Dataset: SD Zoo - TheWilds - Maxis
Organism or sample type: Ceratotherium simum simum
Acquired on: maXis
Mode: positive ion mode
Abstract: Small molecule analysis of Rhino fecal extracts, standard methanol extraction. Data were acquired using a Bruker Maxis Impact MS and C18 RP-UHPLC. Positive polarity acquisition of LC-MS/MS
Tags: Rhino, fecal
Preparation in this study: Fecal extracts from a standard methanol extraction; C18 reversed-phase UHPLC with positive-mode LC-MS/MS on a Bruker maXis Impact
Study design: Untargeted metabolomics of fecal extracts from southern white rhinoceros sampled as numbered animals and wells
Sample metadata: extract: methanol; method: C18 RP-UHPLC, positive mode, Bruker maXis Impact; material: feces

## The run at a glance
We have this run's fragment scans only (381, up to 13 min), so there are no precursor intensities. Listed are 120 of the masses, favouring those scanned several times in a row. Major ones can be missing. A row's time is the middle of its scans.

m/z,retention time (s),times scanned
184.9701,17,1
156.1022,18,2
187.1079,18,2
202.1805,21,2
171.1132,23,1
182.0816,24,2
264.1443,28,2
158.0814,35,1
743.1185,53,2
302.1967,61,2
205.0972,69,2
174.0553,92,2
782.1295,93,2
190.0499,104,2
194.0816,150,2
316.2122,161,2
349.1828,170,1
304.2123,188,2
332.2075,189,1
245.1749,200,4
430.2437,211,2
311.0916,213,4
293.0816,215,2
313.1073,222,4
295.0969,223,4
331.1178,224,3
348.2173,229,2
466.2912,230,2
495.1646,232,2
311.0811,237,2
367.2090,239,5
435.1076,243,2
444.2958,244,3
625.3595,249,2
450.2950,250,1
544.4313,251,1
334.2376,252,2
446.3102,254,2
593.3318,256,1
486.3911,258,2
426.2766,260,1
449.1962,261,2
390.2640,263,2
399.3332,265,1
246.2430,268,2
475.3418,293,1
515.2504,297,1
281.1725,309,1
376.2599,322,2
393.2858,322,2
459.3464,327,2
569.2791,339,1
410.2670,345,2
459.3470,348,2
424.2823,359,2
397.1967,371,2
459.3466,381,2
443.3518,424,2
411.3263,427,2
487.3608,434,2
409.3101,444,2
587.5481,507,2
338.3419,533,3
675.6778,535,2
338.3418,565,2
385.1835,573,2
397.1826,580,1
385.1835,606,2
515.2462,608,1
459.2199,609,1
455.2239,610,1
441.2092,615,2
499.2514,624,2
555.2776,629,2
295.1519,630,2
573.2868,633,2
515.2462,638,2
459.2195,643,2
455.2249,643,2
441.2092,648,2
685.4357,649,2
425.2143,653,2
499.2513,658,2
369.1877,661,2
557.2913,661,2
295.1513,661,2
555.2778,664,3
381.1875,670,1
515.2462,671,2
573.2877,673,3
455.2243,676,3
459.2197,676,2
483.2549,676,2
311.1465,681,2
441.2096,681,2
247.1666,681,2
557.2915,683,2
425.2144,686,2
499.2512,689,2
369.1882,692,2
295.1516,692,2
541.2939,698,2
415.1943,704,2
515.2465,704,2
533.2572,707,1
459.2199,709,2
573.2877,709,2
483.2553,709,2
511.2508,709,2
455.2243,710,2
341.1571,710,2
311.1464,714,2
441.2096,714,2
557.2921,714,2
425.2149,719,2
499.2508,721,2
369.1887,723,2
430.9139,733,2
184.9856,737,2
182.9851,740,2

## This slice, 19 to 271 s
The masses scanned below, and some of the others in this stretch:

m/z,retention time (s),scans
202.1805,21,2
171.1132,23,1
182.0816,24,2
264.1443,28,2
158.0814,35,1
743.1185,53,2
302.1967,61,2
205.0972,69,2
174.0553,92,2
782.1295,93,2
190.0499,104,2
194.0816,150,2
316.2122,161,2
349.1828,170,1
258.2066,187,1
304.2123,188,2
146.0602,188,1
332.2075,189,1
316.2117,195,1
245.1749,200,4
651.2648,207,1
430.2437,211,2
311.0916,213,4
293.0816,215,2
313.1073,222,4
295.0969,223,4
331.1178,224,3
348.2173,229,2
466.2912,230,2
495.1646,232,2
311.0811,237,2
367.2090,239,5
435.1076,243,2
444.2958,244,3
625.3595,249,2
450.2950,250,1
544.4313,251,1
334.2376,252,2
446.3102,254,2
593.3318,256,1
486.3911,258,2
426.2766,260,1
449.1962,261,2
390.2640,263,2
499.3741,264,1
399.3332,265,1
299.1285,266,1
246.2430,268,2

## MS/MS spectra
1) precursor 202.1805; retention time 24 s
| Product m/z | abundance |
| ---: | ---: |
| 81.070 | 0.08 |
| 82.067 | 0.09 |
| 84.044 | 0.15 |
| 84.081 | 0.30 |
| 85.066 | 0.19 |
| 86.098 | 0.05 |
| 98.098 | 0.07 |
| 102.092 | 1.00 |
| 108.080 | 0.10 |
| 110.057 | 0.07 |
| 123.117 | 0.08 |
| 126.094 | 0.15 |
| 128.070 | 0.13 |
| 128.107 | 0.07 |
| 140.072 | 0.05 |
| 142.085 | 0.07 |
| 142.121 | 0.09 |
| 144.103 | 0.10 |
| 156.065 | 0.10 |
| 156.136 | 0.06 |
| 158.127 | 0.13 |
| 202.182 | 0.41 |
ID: Ion formula C11H24NO2+; adduct and structure open. A better scan would help confirm this. Confidence 0.98.
Peaks: m/z 81.070 C6H9+; m/z 84.044 C4H6NO+; m/z 84.081 C5H10N+; m/z 85.066 C5H9O+; m/z 102.092 C5H12NO+; m/z 108.080 C7H10N+; m/z 123.117 C9H15+; m/z 128.107 C7H14NO+ loss of C4H10O; m/z 144.103 C7H14NO2+ loss of C4H10; m/z 202.182 C11H24NO2+ precursor

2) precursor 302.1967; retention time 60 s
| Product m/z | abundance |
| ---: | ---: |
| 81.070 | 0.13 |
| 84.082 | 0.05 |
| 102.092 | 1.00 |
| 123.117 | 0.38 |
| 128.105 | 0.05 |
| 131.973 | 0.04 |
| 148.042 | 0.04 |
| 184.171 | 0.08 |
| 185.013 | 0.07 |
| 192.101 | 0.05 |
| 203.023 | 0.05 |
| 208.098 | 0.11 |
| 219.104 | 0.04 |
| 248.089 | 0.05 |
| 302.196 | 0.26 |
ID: Candidate ion formulas, none certain: C15H28NO5+, score 0.55. The first would be C15H27NO5 as [M+H]+. Under C15H28NO5+: fragment formulas: 123.117 C9H15+, 102.092 C5H12NO+, 81.070 C6H9+.

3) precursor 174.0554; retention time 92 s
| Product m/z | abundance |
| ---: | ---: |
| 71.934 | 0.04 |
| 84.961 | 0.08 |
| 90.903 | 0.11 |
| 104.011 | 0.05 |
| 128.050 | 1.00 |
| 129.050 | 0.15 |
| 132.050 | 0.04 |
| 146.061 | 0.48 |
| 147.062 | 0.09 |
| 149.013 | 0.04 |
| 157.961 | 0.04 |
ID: Ion formula C10H8NO2+; adduct and structure open. A better scan would help confirm this. Confidence 0.92.
Peaks: m/z 128.050 C9H6N+ loss of CH2O2; m/z 146.061 C9H8NO+ loss of CO

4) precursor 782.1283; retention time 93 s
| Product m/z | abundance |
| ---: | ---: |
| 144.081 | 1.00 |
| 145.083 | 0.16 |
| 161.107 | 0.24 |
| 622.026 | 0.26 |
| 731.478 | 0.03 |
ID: Small ions: 161.107 C10H13N2+, 144.081 C10H10N+.

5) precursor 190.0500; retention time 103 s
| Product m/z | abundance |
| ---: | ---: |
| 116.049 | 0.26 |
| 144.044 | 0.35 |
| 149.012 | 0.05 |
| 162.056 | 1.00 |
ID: [M+H]+ of C10H7NO3; a weak lead is Kynurenic acid, O=C(O)c1cc(=O)c2ccccc2[nH]1 or something close to it. Confidence 0.53. Class: Quinolines and derivatives.
Candidates for C10H7NO3 [M+H]+, with the chance of each: 0.42 Kynurenic acid, O=C(O)c1cc(=O)c2ccccc2[nH]1; 0.05 8-hydroxy-2-quinolinecarboxylic acid, O=C(O)c1ccc2cccc(O)c2n1; 0.53 other
Peaks: m/z 116.049 C8H6N+ loss of C2H2O3; m/z 144.044 C9H6NO+ loss of CH2O2; m/z 162.056 C9H8NO2+ loss of CO

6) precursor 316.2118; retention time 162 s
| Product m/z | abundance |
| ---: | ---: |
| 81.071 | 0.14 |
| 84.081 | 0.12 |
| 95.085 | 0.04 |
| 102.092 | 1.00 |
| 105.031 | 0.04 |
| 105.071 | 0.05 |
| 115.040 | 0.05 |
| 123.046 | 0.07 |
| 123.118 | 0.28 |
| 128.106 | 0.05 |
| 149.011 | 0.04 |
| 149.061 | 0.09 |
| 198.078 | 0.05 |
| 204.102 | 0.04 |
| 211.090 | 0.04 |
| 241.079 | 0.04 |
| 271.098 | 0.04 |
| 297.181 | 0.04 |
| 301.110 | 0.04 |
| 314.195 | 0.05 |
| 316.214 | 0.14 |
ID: Likely formula C16H29NO5 ([M+H]+, ion C16H30NO5+). A better scan would help confirm this. Confidence 0.85.
Candidates for C16H29NO5 [M+H]+, with the chance of each: 0.09 COC(=O)CCC(=O)OCCN1C(C)(C)CC(O)CC1(C)C; 0.03 CC1(C)CC(OC(=O)CCCC(=O)O)CC(C)(C)N1CCO (in silico); 0.88 other
Peaks: m/z 81.071 C6H9+; m/z 84.081 C5H10N+; m/z 102.092 C5H12NO+; m/z 105.071 C8H9+; m/z 115.040 C5H7O3+; m/z 123.118 C9H15+; m/z 149.061 C9H9O2+; m/z 316.214 C16H30NO5+ precursor

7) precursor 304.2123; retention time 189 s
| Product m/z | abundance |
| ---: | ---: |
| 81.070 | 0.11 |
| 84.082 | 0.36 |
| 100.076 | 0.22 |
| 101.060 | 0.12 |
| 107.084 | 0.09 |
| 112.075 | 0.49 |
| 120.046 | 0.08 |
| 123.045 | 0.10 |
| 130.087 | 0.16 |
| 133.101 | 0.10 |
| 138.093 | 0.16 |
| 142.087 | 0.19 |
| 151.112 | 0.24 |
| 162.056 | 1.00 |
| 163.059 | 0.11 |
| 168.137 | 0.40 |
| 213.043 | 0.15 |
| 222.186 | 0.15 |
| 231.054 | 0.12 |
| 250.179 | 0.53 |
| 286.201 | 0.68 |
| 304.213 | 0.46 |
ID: Likely formula C15H29NO5 ([M+H]+, ion C15H30NO5+). Confidence 0.97. Class: Fatty Acyls.
Candidates for C15H29NO5 [M+H]+, with the chance of each: 0.11 O=C(O)CCCCCCCC(O)CNCCCCC(=O)O (in silico); 0.89 other
Peaks: m/z 81.070 C6H9+; m/z 84.082 C5H10N+; m/z 100.076 C5H10NO+; m/z 101.060 C5H9O2+; m/z 112.075 C6H10NO+; m/z 130.087 C6H12NO2+; m/z 133.101 C10H13+; m/z 138.093 C8H12NO+; m/z 142.087 C7H12NO2+; m/z 151.112 C10H15O+; m/z 222.186 C14H24NO+; m/z 286.201 C15H28NO4+ loss of H2O; m/z 304.213 C15H30NO5+ precursor

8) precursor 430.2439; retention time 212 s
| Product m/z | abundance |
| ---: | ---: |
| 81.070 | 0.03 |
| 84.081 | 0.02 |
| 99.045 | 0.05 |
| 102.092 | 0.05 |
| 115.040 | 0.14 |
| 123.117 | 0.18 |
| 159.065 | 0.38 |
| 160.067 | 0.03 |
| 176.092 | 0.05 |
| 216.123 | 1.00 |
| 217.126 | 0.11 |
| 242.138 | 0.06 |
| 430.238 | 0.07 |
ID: [M+H]+ of C21H35NO8, probably COC(=O)CCC(=O)OCCN1C(C)(C)CC(OC(=O)CCC(=O)OC)CC1(C)C. Confidence 0.78. Class: Carboxylic acids and derivatives.
Candidates for C21H35NO8 [M+H]+, with the chance of each: 0.78 COC(=O)CCC(=O)OCCN1C(C)(C)CC(OC(=O)CCC(=O)OC)CC1(C)C; 0.22 other
Peaks: m/z 99.045 C5H7O2+; m/z 102.092 C5H12NO+; m/z 115.040 C5H7O3+; m/z 123.117 C9H15+; m/z 159.065 C7H11O4+; m/z 176.092 C7H14NO4+; m/z 216.123 C10H18NO4+

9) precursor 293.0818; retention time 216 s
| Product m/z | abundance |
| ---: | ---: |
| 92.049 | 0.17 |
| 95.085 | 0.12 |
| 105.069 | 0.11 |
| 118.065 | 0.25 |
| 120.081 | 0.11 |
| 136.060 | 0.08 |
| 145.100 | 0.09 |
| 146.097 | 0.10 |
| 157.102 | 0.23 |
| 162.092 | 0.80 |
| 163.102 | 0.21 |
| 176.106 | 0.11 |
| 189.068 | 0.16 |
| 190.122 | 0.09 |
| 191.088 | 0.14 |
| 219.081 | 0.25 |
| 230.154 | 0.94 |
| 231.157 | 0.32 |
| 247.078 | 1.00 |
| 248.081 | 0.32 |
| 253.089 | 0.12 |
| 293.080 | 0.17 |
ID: Neutral losses: C2H2O3 to 219.081. Small ions: 146.097 C10H12N+, 120.081 C8H10N+, 118.065 C8H8N+, 95.085 C7H11+, 92.049 C6H6N+.

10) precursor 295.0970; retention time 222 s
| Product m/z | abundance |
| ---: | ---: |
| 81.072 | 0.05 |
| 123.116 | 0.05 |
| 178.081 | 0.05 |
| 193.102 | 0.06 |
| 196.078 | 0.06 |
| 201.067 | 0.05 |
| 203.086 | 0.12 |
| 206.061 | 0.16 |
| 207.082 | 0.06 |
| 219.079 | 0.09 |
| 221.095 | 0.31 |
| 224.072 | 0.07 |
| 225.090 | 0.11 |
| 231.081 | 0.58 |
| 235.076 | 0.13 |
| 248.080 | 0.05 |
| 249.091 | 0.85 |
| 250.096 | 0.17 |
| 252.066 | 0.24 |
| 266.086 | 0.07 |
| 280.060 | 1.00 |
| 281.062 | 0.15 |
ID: Ion formula C18H15O4+; adduct and structure open. A better scan would help confirm this.

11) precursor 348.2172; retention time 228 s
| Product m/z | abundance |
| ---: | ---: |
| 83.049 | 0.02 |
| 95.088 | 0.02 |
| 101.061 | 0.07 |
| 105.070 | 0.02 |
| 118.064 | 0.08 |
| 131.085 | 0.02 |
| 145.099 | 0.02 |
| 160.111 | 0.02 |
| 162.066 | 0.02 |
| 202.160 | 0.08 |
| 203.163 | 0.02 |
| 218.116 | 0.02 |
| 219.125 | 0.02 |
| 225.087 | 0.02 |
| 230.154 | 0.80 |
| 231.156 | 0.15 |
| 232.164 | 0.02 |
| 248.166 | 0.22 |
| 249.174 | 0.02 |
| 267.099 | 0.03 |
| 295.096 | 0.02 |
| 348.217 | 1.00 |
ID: Ion formula C20H30NO4+; adduct and structure open. A better scan would help confirm this. Confidence 0.91.
Peaks: m/z 202.160 C14H20N+; m/z 230.154 C15H20NO+; m/z 248.166 C15H22NO2+; m/z 348.217 C20H30NO4+ precursor

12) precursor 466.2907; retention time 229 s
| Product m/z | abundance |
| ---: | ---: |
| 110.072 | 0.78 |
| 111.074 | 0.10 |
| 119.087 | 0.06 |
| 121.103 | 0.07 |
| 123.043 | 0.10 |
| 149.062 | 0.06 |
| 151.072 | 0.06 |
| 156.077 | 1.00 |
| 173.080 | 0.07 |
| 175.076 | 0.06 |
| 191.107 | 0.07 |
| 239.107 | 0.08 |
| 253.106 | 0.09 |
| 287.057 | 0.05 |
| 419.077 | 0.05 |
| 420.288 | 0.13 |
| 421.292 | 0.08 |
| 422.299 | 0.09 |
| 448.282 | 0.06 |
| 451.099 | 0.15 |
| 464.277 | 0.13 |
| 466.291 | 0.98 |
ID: Ion formula probably C24H40N3O6+. A better scan would help confirm this. Confidence 0.71.
Peaks: m/z 110.072 C5H8N3+; m/z 151.072 C4H11N2O4+; m/z 156.077 C6H10N3O2+; m/z 175.076 C11H11O2+; m/z 191.107 C12H15O2+; m/z 239.107 C16H15O2+; m/z 420.288 C23H38N3O4+ loss of CH2O2; m/z 448.282 C24H38N3O5+ loss of H2O; m/z 466.291 C24H40N3O6+ precursor

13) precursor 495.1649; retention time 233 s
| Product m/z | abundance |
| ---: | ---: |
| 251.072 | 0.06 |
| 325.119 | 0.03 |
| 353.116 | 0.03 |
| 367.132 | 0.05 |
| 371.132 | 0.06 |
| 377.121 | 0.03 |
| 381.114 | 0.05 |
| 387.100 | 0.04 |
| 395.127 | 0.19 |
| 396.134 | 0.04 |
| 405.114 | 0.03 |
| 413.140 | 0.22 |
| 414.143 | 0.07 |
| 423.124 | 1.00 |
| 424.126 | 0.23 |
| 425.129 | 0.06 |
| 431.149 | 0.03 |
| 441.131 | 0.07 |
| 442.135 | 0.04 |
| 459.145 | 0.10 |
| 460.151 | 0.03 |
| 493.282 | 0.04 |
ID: Ion formula probably C27H27O9+. Confidence 0.52.
Peaks: m/z 251.072 C16H11O3+; m/z 381.114 C25H17O4+; m/z 413.140 C26H21O5+; m/z 423.124 C27H19O5+; m/z 459.145 C27H23O7+ loss of 2 H2O

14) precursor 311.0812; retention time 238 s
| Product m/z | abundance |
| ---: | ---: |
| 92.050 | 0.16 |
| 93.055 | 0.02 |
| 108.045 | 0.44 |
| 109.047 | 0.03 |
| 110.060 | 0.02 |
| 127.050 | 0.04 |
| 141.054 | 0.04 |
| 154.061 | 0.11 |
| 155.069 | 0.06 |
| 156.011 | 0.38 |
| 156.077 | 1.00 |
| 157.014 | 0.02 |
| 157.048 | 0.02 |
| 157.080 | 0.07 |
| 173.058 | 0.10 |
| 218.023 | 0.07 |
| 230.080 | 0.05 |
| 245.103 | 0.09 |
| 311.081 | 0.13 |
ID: [M+H]+ of C12H14N4O4S, probably Sulfadimethoxine, COc1cc(NS(=O)(=O)c2ccc(N)cc2)nc(OC)n1. Confidence 0.79. Class: Benzene and substituted derivatives.
Candidates for C12H14N4O4S [M+H]+, with the chance of each: 0.79 Sulfadimethoxine, COc1cc(NS(=O)(=O)c2ccc(N)cc2)nc(OC)n1; 0.09 sulphamoprine, COc1cc(OC)nc(NS(=O)(=O)c2ccc(N)cc2)n1; 0.05 Sulfadoxine, COc1ncnc(NS(=O)(=O)c2ccc(N)cc2)c1OC; 0.07 other
Peaks: m/z 92.050 C6H6N+; m/z 108.045 C6H6NO+; m/z 127.050 C5H7N2O2+; m/z 154.061 C6H8N3O2+; m/z 156.011 C6H6NO2S+; m/z 156.077 C6H10N3O2+; m/z 218.023 C6H8N3O4S+ loss of C6H7N; m/z 245.103 C12H13N4O2+ loss of H2O2S; m/z 311.081 C12H15N4O4S+ precursor

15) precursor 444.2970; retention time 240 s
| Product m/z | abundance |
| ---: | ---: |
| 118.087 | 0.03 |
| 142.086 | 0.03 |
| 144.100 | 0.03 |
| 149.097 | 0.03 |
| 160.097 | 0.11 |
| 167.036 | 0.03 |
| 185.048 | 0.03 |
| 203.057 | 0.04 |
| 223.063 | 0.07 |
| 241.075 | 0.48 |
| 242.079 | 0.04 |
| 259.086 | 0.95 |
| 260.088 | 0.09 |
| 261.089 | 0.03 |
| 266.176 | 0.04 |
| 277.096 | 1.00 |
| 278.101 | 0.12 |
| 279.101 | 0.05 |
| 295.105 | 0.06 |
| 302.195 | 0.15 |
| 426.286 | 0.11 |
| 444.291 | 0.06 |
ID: Neutral losses: H2O to 426.286. Small ions: 160.097 C7H14NO3+.

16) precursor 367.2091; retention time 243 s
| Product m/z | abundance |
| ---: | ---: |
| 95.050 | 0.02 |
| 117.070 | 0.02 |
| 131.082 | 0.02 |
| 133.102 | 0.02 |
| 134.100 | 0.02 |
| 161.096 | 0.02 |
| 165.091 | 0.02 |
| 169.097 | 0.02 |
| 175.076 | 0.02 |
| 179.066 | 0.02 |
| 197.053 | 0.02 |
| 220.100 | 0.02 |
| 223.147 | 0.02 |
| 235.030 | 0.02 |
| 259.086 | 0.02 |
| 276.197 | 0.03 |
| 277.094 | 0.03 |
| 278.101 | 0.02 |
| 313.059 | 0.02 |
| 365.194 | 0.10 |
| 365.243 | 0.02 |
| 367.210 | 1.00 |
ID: Small ions: 133.102 C10H13+, 131.082 C5H11N2O2+, 117.070 C9H9+.

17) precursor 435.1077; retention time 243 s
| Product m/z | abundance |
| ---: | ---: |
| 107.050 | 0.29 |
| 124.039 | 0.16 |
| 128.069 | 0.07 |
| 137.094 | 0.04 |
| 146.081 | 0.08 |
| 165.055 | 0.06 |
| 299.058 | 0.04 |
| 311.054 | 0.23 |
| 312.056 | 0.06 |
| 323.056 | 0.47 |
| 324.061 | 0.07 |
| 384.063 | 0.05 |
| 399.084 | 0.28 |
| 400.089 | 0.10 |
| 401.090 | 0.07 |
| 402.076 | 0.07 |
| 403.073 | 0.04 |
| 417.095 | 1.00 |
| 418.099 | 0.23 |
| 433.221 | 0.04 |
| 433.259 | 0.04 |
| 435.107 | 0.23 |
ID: Small ions: 146.081 C6H12NO3+, 107.050 C7H7O+.

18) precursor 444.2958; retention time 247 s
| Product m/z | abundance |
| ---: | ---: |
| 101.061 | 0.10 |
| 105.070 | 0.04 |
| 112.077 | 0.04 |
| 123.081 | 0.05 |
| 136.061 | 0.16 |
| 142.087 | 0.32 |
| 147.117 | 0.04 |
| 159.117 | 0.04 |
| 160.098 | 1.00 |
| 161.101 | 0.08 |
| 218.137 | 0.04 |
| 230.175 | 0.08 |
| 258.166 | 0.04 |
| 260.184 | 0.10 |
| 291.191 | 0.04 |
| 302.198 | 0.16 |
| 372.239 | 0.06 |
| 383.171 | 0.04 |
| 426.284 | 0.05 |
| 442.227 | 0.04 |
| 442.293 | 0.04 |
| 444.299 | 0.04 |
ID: Candidate ion formulas, none certain: C23H42NO7+, score 0.89. The first would be C23H41NO7 as [M+H]+. Under C23H42NO7+: assigned product ions: 372.239 C19H34NO6+, 230.175 C12H24NO3+, 160.098 C7H14NO3+, 159.117 C12H15+, 142.087 C7H12NO2+, 136.061 C4H10NO4+, 123.081 C8H11O+.

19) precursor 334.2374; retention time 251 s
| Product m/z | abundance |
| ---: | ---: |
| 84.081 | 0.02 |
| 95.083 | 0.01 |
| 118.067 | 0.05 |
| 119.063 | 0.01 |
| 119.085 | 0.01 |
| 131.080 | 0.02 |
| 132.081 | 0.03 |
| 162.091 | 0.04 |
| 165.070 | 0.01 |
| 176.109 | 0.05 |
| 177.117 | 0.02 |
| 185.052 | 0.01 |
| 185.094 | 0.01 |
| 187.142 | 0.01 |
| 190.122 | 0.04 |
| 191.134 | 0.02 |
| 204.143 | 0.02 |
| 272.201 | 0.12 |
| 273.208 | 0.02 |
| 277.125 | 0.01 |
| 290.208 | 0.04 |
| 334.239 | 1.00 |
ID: Ion formula probably C20H32NO3+.

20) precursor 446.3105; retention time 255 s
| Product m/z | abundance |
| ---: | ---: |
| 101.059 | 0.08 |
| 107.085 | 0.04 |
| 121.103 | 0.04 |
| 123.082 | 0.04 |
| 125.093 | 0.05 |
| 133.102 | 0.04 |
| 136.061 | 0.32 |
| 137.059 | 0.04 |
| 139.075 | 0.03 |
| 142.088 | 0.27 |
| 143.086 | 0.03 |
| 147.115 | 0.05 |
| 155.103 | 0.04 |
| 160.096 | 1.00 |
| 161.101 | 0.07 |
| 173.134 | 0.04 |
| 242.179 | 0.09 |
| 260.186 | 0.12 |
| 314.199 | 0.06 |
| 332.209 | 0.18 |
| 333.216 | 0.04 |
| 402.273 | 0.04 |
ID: Ion formula probably C23H44NO7+. Confidence 0.54.
Candidates for C23H43NO7 [M+H]+, with the chance of each: 0.32 CCC1CCC(C)C(OC2C(C)CC(C)C(OC3OCC(C)(O)C(NC)C3O)C2O)O1; 0.68 other
Peaks: m/z 123.082 C8H11O+; m/z 133.102 C10H13+; m/z 136.061 C4H10NO4+; m/z 160.096 C7H14NO3+; m/z 173.134 C13H17+; m/z 260.186 C13H26NO4+

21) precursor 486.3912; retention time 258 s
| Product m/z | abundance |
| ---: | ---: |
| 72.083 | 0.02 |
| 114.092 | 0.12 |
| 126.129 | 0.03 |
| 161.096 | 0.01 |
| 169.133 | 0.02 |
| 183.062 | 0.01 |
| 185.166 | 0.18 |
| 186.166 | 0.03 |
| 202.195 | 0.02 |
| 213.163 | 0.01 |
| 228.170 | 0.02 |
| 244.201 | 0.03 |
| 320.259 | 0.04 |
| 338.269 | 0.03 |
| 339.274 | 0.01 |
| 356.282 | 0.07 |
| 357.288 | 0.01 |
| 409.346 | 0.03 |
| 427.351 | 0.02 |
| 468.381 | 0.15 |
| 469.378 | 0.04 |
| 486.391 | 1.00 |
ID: Likely formula C26H51N3O5 ([M+H]+, ion C26H52N3O5+). Confidence 0.84.
Peaks: m/z 114.092 C6H12NO+; m/z 161.096 C11H13O+; m/z 169.133 C9H17N2O+; m/z 185.166 C10H21N2O+; m/z 228.170 C11H22N3O2+; m/z 338.269 C20H36NO3+; m/z 356.282 C23H36N2O+•; m/z 468.381 C26H50N3O4+ loss of H2O; m/z 486.391 C26H52N3O5+ precursor

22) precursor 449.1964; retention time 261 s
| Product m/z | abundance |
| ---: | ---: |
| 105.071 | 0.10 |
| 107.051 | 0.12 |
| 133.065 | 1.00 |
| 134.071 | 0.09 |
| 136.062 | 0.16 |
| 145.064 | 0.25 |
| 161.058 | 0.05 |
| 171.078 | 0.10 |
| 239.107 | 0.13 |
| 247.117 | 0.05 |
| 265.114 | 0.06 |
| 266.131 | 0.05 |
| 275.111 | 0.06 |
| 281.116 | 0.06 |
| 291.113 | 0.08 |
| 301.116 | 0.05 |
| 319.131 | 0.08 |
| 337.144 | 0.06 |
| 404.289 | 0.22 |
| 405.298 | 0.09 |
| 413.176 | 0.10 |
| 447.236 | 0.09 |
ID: Likely formula C27H28O6 ([M+H]+, ion C27H29O6+). A better scan would help confirm this. Confidence 0.84.
Peaks: m/z 105.071 C8H9+; m/z 133.065 C9H9O+; m/z 239.107 C16H15O2+; m/z 337.144 C21H21O4+; m/z 413.176 C27H25O4+ loss of 2 H2O

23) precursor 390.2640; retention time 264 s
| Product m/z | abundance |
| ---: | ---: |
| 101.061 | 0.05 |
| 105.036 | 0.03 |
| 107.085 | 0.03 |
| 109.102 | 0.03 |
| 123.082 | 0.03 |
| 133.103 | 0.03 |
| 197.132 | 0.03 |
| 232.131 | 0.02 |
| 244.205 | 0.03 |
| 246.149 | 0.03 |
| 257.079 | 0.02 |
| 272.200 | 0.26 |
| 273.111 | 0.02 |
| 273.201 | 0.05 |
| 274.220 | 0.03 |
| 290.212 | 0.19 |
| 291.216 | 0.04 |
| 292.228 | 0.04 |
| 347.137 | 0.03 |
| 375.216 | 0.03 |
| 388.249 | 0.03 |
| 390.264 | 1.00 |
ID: Ion formula probably C23H36NO4+. A better scan would help confirm this. Confidence 0.82.
Peaks: m/z 109.102 C8H13+; m/z 246.149 C15H20NO2+; m/z 290.212 C18H28NO2+; m/z 292.228 C18H30NO2+ loss of C5H6O2; m/z 390.264 C23H36NO4+ precursor

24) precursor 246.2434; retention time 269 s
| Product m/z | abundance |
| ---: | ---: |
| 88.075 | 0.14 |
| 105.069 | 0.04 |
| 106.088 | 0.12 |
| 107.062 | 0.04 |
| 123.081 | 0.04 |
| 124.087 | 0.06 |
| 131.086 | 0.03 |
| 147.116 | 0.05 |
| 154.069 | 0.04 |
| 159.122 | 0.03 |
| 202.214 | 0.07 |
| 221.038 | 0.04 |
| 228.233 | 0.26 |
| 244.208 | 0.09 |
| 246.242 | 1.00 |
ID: Ion formula C14H32NO2+; adduct and structure open. Confidence 0.97. Class: Fatty Acyls. A better scan would help confirm this.
Peaks: m/z 228.233 C14H30NO+ loss of H2O; m/z 246.242 C14H32NO2+ precursor

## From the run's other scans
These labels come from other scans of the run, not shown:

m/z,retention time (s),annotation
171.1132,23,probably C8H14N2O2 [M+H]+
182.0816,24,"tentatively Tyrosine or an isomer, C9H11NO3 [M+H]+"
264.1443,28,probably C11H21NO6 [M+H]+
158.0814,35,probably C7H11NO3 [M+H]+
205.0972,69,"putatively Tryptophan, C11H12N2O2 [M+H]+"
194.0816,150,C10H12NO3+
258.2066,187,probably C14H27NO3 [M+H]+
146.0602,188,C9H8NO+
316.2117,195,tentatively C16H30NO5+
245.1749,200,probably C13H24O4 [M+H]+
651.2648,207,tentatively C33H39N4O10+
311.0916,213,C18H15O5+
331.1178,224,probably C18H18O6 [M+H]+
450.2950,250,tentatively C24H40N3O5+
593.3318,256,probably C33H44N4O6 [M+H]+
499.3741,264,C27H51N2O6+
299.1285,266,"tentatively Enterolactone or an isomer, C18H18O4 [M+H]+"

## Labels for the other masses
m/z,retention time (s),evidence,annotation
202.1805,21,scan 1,probably C11H24NO2+
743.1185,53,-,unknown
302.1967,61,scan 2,unknown
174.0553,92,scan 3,probably C10H8NO2+
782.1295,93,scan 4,unknown
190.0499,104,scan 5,"tentatively Kynurenic acid or an isomer, C10H7NO3 [M+H]+"
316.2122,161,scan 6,probably C16H29NO5 [M+H]+
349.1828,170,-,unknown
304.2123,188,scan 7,probably C15H29NO5 [M+H]+
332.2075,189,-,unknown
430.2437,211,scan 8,"likely COC(=O)CCC(=O)OCCN1C(C)(C)CC(OC(=O)CCC(=O)OC)CC1(C)C, C21H35NO8 [M+H]+, usually a lab contaminant"
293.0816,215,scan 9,unknown
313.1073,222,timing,probably [M+H-H2O]+ of the molecule that gives 331.1178 (C18H18O6)
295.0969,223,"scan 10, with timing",probably [M+H-2H2O]+ of the molecule that gives 331.1178 (C18H18O6)
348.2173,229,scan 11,probably C20H30NO4+
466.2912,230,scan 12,tentatively C24H40N3O6+
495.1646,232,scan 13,tentatively C27H27O9+
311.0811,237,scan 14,"likely Sulfadimethoxine, C12H14N4O4S [M+H]+, often an added standard"
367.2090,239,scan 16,unknown
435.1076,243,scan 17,unknown
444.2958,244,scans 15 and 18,unknown
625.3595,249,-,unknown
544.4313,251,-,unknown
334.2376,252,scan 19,tentatively C20H32NO3+
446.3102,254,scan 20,tentatively C23H44NO7+
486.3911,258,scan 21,probably C26H51N3O5 [M+H]+
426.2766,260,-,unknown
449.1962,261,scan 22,probably C27H28O6 [M+H]+
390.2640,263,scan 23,tentatively C23H36NO4+
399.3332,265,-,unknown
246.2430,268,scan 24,probably C14H32NO2+

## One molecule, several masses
- At 224 s, 3 masses probably come from one molecule, C18H18O6: 331.1178 [M+H]+, 313.1073 [M+H-H2O]+ and 295.0969 [M+H-2H2O]+.